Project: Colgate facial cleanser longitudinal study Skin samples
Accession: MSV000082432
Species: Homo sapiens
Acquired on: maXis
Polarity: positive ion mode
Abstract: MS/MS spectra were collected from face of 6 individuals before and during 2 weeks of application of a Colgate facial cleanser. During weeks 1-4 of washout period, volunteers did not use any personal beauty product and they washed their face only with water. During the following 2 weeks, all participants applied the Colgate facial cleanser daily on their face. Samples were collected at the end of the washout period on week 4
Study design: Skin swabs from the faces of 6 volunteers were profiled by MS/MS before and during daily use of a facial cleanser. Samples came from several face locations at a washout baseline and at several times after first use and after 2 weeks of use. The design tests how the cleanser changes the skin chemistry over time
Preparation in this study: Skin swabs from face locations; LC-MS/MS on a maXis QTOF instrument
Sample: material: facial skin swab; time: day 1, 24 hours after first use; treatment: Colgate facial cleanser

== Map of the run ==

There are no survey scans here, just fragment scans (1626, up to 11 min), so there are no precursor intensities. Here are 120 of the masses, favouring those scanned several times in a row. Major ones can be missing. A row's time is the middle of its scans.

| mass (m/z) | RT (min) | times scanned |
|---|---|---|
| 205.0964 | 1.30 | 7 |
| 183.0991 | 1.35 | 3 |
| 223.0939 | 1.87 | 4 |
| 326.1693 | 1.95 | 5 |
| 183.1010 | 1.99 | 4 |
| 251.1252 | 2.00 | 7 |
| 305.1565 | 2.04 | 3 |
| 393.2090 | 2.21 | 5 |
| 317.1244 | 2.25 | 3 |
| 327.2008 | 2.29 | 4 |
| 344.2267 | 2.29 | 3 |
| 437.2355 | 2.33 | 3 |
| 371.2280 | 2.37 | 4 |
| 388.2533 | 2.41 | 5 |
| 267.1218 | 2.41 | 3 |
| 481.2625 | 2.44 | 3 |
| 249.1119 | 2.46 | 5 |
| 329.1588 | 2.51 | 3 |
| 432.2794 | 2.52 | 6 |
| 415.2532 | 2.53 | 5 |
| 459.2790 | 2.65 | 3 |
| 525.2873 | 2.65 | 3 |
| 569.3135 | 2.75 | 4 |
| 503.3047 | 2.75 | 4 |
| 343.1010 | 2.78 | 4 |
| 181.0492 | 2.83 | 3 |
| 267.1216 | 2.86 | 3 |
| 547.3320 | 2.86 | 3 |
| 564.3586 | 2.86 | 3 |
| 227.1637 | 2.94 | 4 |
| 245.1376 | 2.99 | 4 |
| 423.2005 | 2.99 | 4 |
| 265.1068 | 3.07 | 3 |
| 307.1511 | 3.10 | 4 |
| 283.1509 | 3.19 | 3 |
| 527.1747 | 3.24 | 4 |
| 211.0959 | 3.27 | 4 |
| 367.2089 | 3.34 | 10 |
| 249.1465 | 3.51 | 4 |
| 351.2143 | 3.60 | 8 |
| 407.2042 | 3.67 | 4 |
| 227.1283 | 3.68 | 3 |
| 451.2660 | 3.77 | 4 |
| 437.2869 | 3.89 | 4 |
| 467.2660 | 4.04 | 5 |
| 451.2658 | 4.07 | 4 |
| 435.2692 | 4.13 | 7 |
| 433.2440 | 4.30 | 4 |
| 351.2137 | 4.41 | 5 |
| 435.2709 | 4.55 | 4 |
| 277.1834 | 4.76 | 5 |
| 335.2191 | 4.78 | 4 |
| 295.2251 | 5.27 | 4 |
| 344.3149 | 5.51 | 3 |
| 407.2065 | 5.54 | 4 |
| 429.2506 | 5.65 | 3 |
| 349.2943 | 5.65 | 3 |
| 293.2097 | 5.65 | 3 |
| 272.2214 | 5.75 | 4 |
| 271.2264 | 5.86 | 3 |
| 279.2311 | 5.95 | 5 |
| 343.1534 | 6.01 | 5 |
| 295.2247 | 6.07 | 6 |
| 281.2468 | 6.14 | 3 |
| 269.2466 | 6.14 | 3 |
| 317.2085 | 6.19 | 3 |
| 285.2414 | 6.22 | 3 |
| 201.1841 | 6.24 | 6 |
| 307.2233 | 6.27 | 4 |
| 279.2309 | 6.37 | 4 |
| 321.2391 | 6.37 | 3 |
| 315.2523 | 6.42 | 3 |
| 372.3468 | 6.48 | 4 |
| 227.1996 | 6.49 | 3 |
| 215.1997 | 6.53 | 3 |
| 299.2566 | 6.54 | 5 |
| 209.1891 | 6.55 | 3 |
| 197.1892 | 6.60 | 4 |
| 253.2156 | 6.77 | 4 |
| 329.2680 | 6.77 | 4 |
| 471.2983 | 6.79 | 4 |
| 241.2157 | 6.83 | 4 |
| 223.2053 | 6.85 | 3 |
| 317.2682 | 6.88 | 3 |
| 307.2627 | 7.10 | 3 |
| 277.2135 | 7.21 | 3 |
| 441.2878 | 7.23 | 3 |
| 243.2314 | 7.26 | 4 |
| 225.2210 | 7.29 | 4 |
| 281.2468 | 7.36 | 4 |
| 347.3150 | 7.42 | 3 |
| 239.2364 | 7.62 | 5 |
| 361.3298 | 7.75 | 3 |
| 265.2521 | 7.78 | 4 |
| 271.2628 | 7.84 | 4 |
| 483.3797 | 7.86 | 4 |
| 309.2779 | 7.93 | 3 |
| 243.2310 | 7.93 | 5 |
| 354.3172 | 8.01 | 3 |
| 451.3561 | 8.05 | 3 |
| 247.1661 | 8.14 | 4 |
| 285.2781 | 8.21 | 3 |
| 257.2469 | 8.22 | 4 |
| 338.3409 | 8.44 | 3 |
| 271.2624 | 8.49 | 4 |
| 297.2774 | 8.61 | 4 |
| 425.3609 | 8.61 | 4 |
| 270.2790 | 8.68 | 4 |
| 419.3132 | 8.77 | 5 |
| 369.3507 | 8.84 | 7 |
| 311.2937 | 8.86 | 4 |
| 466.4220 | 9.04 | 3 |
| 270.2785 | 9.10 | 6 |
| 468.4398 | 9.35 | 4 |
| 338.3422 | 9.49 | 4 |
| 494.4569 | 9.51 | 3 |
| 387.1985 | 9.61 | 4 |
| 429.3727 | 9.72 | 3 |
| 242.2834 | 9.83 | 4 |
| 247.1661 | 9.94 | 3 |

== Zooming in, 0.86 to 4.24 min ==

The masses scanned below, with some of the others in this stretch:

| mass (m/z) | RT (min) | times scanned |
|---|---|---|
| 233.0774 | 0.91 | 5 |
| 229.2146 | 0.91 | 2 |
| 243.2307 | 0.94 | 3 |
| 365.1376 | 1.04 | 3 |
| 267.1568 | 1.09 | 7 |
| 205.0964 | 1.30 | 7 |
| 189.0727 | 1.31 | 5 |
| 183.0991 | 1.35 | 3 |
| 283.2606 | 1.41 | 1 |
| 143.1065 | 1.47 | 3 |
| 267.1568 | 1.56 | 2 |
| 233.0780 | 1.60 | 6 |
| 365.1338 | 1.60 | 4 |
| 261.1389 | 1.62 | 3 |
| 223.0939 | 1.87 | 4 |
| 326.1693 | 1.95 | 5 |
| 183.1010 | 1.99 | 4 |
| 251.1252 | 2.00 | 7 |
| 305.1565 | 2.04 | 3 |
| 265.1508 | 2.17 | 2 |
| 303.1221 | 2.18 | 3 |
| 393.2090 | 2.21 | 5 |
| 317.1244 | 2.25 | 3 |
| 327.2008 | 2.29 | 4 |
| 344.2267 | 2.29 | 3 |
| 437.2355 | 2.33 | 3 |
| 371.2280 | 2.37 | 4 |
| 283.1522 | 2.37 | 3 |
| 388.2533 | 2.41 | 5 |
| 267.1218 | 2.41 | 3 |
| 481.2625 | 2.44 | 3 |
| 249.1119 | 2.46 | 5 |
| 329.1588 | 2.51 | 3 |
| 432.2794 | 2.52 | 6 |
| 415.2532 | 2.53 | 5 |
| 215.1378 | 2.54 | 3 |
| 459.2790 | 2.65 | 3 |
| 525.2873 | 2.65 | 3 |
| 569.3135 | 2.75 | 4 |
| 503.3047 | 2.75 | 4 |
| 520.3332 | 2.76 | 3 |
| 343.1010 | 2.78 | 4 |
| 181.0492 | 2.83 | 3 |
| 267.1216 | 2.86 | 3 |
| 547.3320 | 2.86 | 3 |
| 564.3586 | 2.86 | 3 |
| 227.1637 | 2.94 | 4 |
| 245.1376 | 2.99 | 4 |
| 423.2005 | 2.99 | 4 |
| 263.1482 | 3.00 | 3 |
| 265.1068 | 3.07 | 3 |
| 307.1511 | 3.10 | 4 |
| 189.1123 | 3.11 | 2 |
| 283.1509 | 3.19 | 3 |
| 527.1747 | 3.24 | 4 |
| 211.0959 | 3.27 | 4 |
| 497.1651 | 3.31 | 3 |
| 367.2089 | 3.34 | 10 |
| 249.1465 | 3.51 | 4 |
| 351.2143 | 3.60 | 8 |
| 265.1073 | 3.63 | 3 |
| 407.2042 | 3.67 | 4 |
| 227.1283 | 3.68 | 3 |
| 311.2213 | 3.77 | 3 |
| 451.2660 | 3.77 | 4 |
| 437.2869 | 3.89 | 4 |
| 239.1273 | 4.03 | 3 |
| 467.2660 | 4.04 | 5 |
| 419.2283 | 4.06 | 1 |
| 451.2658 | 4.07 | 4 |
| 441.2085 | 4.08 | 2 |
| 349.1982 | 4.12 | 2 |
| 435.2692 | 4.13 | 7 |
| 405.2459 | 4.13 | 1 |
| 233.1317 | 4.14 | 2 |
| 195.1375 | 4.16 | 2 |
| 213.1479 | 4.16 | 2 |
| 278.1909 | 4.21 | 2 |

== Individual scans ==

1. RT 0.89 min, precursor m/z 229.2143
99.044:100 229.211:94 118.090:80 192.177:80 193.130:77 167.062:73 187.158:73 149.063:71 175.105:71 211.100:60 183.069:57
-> Best ion formula, uncertain: C14H29O2+. This scan alone may not settle the call.

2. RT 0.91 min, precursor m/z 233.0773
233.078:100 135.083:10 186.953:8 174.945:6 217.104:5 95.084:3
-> Best ion formula, uncertain: C11H14NaO4+. This scan alone may not settle the call.

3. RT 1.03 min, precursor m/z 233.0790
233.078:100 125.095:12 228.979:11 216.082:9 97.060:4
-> Best ion formula, uncertain: C11H14NaO4+. This scan alone may not settle the call.

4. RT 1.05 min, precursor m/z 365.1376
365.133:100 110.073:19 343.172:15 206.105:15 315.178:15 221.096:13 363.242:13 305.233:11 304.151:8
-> Best ion formula, uncertain: C20H22NaO5+. Another ion of the same compound would help confirm this.

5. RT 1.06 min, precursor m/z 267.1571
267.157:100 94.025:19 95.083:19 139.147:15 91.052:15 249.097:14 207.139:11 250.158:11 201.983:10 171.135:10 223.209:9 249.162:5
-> Best ion formula, uncertain: C15H23O4+. This scan alone may not settle the call.

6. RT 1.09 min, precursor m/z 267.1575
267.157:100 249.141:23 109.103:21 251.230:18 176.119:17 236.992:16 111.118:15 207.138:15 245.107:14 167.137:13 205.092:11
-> Best ion formula, uncertain: C15H23O4+. This scan alone may not settle the call.

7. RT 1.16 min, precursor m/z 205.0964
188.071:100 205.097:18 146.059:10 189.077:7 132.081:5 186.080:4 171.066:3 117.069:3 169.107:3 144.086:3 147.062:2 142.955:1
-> Likely Tryptophan, NC(Cc1c[nH]c2ccccc12)C(=O)O (C11H12N2O2, [M+H]+).
Fragment ions:
  m/z 132.081 C9H10N+ (*Cc1c[nH]c2ccccc12)
  m/z 146.059 C9H8NO+ (loss of C2H5NO)
  m/z 188.071 C11H10NO2+ (loss of NH3)
  m/z 205.097 C11H13N2O2+ (precursor)
Candidates for C11H12N2O2 [M+H]+, with the chance of each:
  0.80 Tryptophan, NC(Cc1c[nH]c2ccccc12)C(=O)O
  0.20 something else

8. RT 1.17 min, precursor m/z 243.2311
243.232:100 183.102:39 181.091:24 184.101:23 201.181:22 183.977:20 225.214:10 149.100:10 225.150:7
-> Best ion formula, uncertain: C15H31O2+.

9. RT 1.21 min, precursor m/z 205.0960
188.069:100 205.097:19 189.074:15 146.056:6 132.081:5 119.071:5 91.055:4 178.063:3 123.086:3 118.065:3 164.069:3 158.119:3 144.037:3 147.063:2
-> [M+H]+ of C11H12N2O2; best candidate, uncertain: Tryptophan, NC(Cc1c[nH]c2ccccc12)C(=O)O. This scan alone may not settle the call.
Fragment ions:
  m/z 132.081 C9H10N+ (loss of C2H3NO2)
  m/z 188.069 C11H10NO2+ (loss of NH3)
  m/z 205.097 C11H13N2O2+ (precursor)
Candidates for C11H12N2O2 [M+H]+, with the chance of each:
  0.69 Tryptophan, NC(Cc1c[nH]c2ccccc12)C(=O)O
  0.31 something else

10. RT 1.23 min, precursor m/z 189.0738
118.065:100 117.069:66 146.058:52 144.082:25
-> The ion is C11H10NO2+. What was isolated is the M+1 isotope of that ion.

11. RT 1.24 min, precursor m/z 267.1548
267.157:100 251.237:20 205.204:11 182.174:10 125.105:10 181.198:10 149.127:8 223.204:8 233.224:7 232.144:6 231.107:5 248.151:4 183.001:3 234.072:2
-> Best ion formula, uncertain: C13H24NaO4+. This scan alone may not settle the call.

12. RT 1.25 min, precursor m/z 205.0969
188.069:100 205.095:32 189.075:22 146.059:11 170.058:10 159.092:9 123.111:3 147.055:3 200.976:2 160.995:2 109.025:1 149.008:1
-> The ion is C11H13N2O2+. This scan alone may not settle the call.

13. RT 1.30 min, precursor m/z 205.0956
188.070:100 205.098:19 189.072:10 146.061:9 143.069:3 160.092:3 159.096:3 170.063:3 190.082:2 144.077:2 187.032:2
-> Likely Tryptophan, NC(Cc1c[nH]c2ccccc12)C(=O)O (C11H12N2O2, [M+H]+). Likely class: Indoles and derivatives. This scan alone may not settle the call.
Fragment ions:
  m/z 146.061 C9H8NO+ (loss of C2H5NO)
  m/z 188.070 C11H10NO2+ (loss of NH3)
  m/z 205.098 C11H13N2O2+ (precursor)
Candidates for C11H12N2O2 [M+H]+, with the chance of each:
  0.78 Tryptophan, NC(Cc1c[nH]c2ccccc12)C(=O)O
  0.22 something else

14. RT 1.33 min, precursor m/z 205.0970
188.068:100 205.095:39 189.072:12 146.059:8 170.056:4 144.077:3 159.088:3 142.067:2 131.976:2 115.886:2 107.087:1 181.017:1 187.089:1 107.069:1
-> Best ion formula, uncertain: C11H13N2O2+. This scan alone may not settle the call.

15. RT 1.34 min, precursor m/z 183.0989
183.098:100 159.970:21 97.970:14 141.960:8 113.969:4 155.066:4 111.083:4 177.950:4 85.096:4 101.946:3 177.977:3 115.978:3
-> Reads as inorganic or metal-containing ion.

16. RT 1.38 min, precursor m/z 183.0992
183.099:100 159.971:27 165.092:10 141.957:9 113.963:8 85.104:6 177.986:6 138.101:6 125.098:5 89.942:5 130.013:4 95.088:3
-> Best ion formula, uncertain: C6H11N6O+. This scan alone may not settle the call.

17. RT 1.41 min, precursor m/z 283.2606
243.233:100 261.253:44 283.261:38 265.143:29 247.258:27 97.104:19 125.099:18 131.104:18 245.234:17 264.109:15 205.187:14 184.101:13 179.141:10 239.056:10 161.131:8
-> The ion is C18H35O2+. This scan alone may not settle the call. Much of the strong signal is not assigned to this ion.

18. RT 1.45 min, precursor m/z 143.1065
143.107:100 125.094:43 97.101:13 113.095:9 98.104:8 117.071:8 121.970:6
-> The ion is C8H15O2+. This scan alone may not settle the call.

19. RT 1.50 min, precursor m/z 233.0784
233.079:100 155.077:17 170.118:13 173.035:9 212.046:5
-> Best ion formula, uncertain: C11H14NaO4+. This scan alone may not settle the call.

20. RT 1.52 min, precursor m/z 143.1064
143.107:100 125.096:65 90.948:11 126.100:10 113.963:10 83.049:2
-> Ion C8H15O2+, likely [M+H]+ of C8H14O2; structure open.
Fragment ions:
  m/z 125.096 C8H13O+ (loss of H2O)
  m/z 143.107 C8H15O2+ (precursor)
Candidates for C8H14O2 [M+H]+, with the chance of each:
  0.10 3a-methyl-2,3,5,6,7,7a-hexahydrofuro[3,2-b]pyran, CC12CCOC1CCCO2
  0.06 3-ethyl-6-methyl-2,5-dioxabicyclo[2.2.1]heptane, CCC1OC2CC1OC2C
  0.04 2-ethyl-2,5-dimethyloxolan-3-one, CCC1(C)OC(C)CC1=O
  0.80 something else

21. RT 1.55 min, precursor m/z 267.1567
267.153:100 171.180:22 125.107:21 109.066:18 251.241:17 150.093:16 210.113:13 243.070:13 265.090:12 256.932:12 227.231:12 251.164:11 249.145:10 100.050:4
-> Mass differences fit H2O to 249.145. Low-mass fragments fit 125.107 C7H13N2+, 100.050 C3H6N3O+. No formula scored well. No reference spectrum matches.

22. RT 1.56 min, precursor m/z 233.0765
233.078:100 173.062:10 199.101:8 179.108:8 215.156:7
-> Best ion formula, uncertain: C11H14NaO4+. This scan alone may not settle the call.

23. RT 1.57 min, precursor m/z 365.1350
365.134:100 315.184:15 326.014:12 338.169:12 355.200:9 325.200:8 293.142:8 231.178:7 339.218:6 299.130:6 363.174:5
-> Best ion formula, uncertain: C20H22NaO5+. Another ion of the same compound would help confirm this.

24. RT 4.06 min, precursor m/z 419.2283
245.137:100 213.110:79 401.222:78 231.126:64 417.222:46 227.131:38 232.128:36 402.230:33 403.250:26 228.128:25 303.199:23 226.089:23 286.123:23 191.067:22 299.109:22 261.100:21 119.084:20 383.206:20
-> Mass differences fit 2 H2O to 383.206. No formula scored well. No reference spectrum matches.

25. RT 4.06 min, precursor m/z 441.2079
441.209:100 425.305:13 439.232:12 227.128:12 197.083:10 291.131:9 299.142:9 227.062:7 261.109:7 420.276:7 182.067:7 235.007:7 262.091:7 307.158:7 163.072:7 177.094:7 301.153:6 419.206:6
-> Best ion formula, uncertain: C20H34NaO9+. Another ion of the same compound would help confirm this.

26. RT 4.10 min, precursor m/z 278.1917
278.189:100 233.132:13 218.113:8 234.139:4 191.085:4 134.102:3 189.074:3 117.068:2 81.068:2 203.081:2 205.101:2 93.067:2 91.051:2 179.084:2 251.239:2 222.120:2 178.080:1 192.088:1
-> The ion is C20H24N+.

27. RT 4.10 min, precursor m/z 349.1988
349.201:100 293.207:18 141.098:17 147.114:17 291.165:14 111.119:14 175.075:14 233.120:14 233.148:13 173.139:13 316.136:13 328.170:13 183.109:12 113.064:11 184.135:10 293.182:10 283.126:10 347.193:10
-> Best ion formula, uncertain: C20H29O5+. This scan alone may not settle the call. Much of the strong signal is not assigned to this ion.

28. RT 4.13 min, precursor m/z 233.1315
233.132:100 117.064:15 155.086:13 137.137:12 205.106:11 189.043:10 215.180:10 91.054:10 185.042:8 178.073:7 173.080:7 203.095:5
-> Best ion formula, uncertain: C18H17+. This scan alone may not settle the call.

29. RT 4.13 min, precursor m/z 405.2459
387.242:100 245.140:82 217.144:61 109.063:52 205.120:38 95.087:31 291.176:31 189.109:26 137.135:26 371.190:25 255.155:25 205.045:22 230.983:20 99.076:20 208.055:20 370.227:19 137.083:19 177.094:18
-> The ion is C20H37O8+. This scan alone may not settle the call. Much of the strong signal is not assigned to this ion.

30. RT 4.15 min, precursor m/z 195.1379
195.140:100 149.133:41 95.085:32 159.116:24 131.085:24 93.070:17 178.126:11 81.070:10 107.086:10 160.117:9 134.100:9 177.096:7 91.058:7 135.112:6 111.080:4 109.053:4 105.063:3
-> Ion C12H19O2+, likely [M+H]+ of C12H18O2; structure open. Likely class: Lactones.
Fragment ions:
  m/z 81.070 C6H9+ (loss of C6H10O2)
  m/z 93.070 C7H9+ (loss of C5H10O2)
  m/z 95.085 C7H11+ (loss of C5H8O2)
  m/z 107.086 C8H11+ (loss of C4H8O2)
  m/z 111.080 C7H11O+ (loss of C5H8O)
  m/z 131.085 C10H11+
  m/z 149.133 C11H17+ (loss of CH2O2)
  m/z 159.116 C12H15+ (loss of 2 H2O)
  m/z 195.140 C12H19O2+ (precursor)
Candidates for C12H18O2 [M+H]+, with the chance of each:
  0.06 CC1CC2CCCC3CC(=O)OC32C1
  0.06 Cnidilide, CCCCC1OC(=O)C2C=CCCC12
  0.05 CC1CCC23OC(=O)CC2CCC3C1
  0.03 8-oxatricyclo[5.3.3.01,7]tridecan-9-one, O=C1CC23CCCCCC2(CCC3)O1
  0.80 something else

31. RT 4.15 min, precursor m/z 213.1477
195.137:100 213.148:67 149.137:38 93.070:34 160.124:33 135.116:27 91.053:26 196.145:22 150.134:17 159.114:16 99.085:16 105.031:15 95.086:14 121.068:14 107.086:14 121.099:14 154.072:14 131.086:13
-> Ion C12H21O3+, likely [M+H]+ of C12H20O3; structure open. This scan alone may not settle the call.
Fragment ions:
  m/z 93.070 C7H9+ (loss of C5H12O3)
  m/z 95.086 C7H11+ (loss of C5H10O3)
  m/z 107.086 C8H11+ (loss of C4H10O3)
  m/z 131.086 C10H11+
  m/z 135.116 C10H15+ (loss of C2H6O3)
  m/z 195.137 C12H19O2+ (loss of H2O)
  m/z 213.148 C12H21O3+ (precursor)

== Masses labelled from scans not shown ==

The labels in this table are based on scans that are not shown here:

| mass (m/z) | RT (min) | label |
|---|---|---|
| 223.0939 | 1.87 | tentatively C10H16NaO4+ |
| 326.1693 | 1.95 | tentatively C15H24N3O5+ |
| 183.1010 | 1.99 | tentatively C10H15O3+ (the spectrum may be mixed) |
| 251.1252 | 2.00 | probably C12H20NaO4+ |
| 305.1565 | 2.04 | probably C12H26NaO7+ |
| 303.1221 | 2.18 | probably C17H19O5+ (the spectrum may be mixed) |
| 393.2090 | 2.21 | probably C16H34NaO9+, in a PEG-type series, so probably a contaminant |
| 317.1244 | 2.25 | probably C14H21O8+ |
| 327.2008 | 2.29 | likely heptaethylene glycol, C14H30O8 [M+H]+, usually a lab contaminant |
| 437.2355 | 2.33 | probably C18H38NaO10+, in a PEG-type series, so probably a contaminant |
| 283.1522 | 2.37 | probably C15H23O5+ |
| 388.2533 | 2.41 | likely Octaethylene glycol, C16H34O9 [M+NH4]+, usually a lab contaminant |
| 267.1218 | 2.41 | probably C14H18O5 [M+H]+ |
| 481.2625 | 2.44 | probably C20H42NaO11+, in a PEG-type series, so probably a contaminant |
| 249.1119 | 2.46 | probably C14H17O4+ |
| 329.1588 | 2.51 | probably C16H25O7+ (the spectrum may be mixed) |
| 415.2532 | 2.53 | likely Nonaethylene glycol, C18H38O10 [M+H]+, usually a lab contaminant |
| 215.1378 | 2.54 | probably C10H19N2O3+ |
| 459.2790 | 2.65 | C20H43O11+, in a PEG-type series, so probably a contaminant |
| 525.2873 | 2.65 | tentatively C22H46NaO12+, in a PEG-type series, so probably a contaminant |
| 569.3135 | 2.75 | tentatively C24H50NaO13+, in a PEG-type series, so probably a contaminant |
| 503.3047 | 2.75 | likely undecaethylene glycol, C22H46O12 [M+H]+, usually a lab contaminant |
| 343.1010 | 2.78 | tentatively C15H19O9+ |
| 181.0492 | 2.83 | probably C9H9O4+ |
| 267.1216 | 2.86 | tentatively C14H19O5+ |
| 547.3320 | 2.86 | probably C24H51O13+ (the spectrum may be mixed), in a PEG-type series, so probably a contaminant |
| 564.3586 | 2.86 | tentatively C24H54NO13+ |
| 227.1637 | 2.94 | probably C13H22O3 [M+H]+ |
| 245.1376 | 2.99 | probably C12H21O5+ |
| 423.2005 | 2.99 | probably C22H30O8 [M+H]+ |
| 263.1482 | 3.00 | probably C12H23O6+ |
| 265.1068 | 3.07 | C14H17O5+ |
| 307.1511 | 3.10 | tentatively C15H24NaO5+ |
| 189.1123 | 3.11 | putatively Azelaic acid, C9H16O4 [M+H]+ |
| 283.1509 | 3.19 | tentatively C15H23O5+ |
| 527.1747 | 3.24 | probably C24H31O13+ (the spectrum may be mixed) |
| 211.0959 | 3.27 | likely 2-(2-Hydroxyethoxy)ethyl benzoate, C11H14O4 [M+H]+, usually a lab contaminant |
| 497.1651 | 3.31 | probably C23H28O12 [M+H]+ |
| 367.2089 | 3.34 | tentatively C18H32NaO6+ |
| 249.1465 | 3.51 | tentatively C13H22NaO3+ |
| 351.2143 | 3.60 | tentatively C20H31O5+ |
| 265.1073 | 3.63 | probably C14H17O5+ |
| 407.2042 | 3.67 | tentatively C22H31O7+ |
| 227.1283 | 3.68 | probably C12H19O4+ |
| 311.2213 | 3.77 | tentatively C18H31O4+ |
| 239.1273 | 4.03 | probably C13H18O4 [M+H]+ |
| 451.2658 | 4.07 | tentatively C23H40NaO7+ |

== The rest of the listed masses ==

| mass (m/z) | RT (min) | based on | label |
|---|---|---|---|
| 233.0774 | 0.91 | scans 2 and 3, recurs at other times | tentatively C11H14NaO4+ (perhaps background, or a peak's tail) |
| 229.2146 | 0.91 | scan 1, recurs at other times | tentatively C14H29O2+ (perhaps background, or a peak's tail) |
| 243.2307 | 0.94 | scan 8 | tentatively C15H31O2+ |
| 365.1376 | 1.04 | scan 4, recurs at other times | tentatively C20H22NaO5+ (perhaps background, or a peak's tail) |
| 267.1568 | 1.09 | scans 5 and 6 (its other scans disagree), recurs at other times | tentatively C15H23O4+ (perhaps background, or a peak's tail) |
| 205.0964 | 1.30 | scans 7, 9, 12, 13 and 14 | likely Tryptophan, C11H12N2O2 [M+H]+ |
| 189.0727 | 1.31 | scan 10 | perhaps an isotope peak of C11H10NO2+ |
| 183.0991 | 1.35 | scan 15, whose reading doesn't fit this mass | unknown |
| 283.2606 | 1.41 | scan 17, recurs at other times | probably C18H35O2+ (the spectrum may be mixed) (perhaps background, or a peak's tail) |
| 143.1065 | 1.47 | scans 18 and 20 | probably C8H14O2 [M+H]+ |
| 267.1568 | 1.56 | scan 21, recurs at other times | unknown (perhaps background, or a peak's tail) |
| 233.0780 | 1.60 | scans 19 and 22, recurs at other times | tentatively C11H14NaO4+ (perhaps background, or a peak's tail) |
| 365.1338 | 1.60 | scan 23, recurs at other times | tentatively C20H22NaO5+ (perhaps background, or a peak's tail) |
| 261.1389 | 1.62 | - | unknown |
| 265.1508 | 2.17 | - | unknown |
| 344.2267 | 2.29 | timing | probably [M+NH4]+ of the molecule that gives 327.2008 (likely heptaethylene glycol), usually a lab contaminant |
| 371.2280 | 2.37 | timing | probably [M+H]+ of the molecule that gives 388.2533 (likely Octaethylene glycol), usually a lab contaminant |
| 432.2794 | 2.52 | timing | probably [M+NH4]+ of the molecule that gives 415.2532 (likely Nonaethylene glycol), usually a lab contaminant |
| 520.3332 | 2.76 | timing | probably [M+NH4]+ of the molecule that gives 503.3047 (likely undecaethylene glycol), usually a lab contaminant |
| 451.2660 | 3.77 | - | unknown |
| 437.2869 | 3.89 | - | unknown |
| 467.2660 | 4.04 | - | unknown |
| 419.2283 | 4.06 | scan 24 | unknown |
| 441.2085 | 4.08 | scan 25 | tentatively C20H34NaO9+ |
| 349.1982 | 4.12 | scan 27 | tentatively C20H29O5+ (the spectrum may be mixed) |
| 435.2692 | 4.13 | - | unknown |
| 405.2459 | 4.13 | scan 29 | probably C20H37O8+ (the spectrum may be mixed) |
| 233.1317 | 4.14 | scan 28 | tentatively C18H17+ |
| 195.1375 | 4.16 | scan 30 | probably C12H18O2 [M+H]+ |
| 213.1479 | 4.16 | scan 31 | probably C12H20O3 [M+H]+ |
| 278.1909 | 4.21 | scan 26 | probably C20H24N+ |

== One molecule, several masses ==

- At 2.29 min, 2 masses probably come from one molecule, likely heptaethylene glycol (C14H30O8), usually a lab contaminant: 327.2008 [M+H]+ and 344.2267 [M+NH4]+.
- At 2.41 min, 2 masses probably come from one molecule, likely Octaethylene glycol (C16H34O9), usually a lab contaminant: 388.2533 [M+NH4]+ and 371.2280 [M+H]+.
- At 2.53 min, 2 masses probably come from one molecule, likely Nonaethylene glycol (C18H38O10), usually a lab contaminant: 415.2532 [M+H]+ and 432.2794 [M+NH4]+.
- At 2.75 min, 2 masses probably come from one molecule, likely undecaethylene glycol (C22H46O12), usually a lab contaminant: 503.3047 [M+H]+ and 520.3332 [M+NH4]+.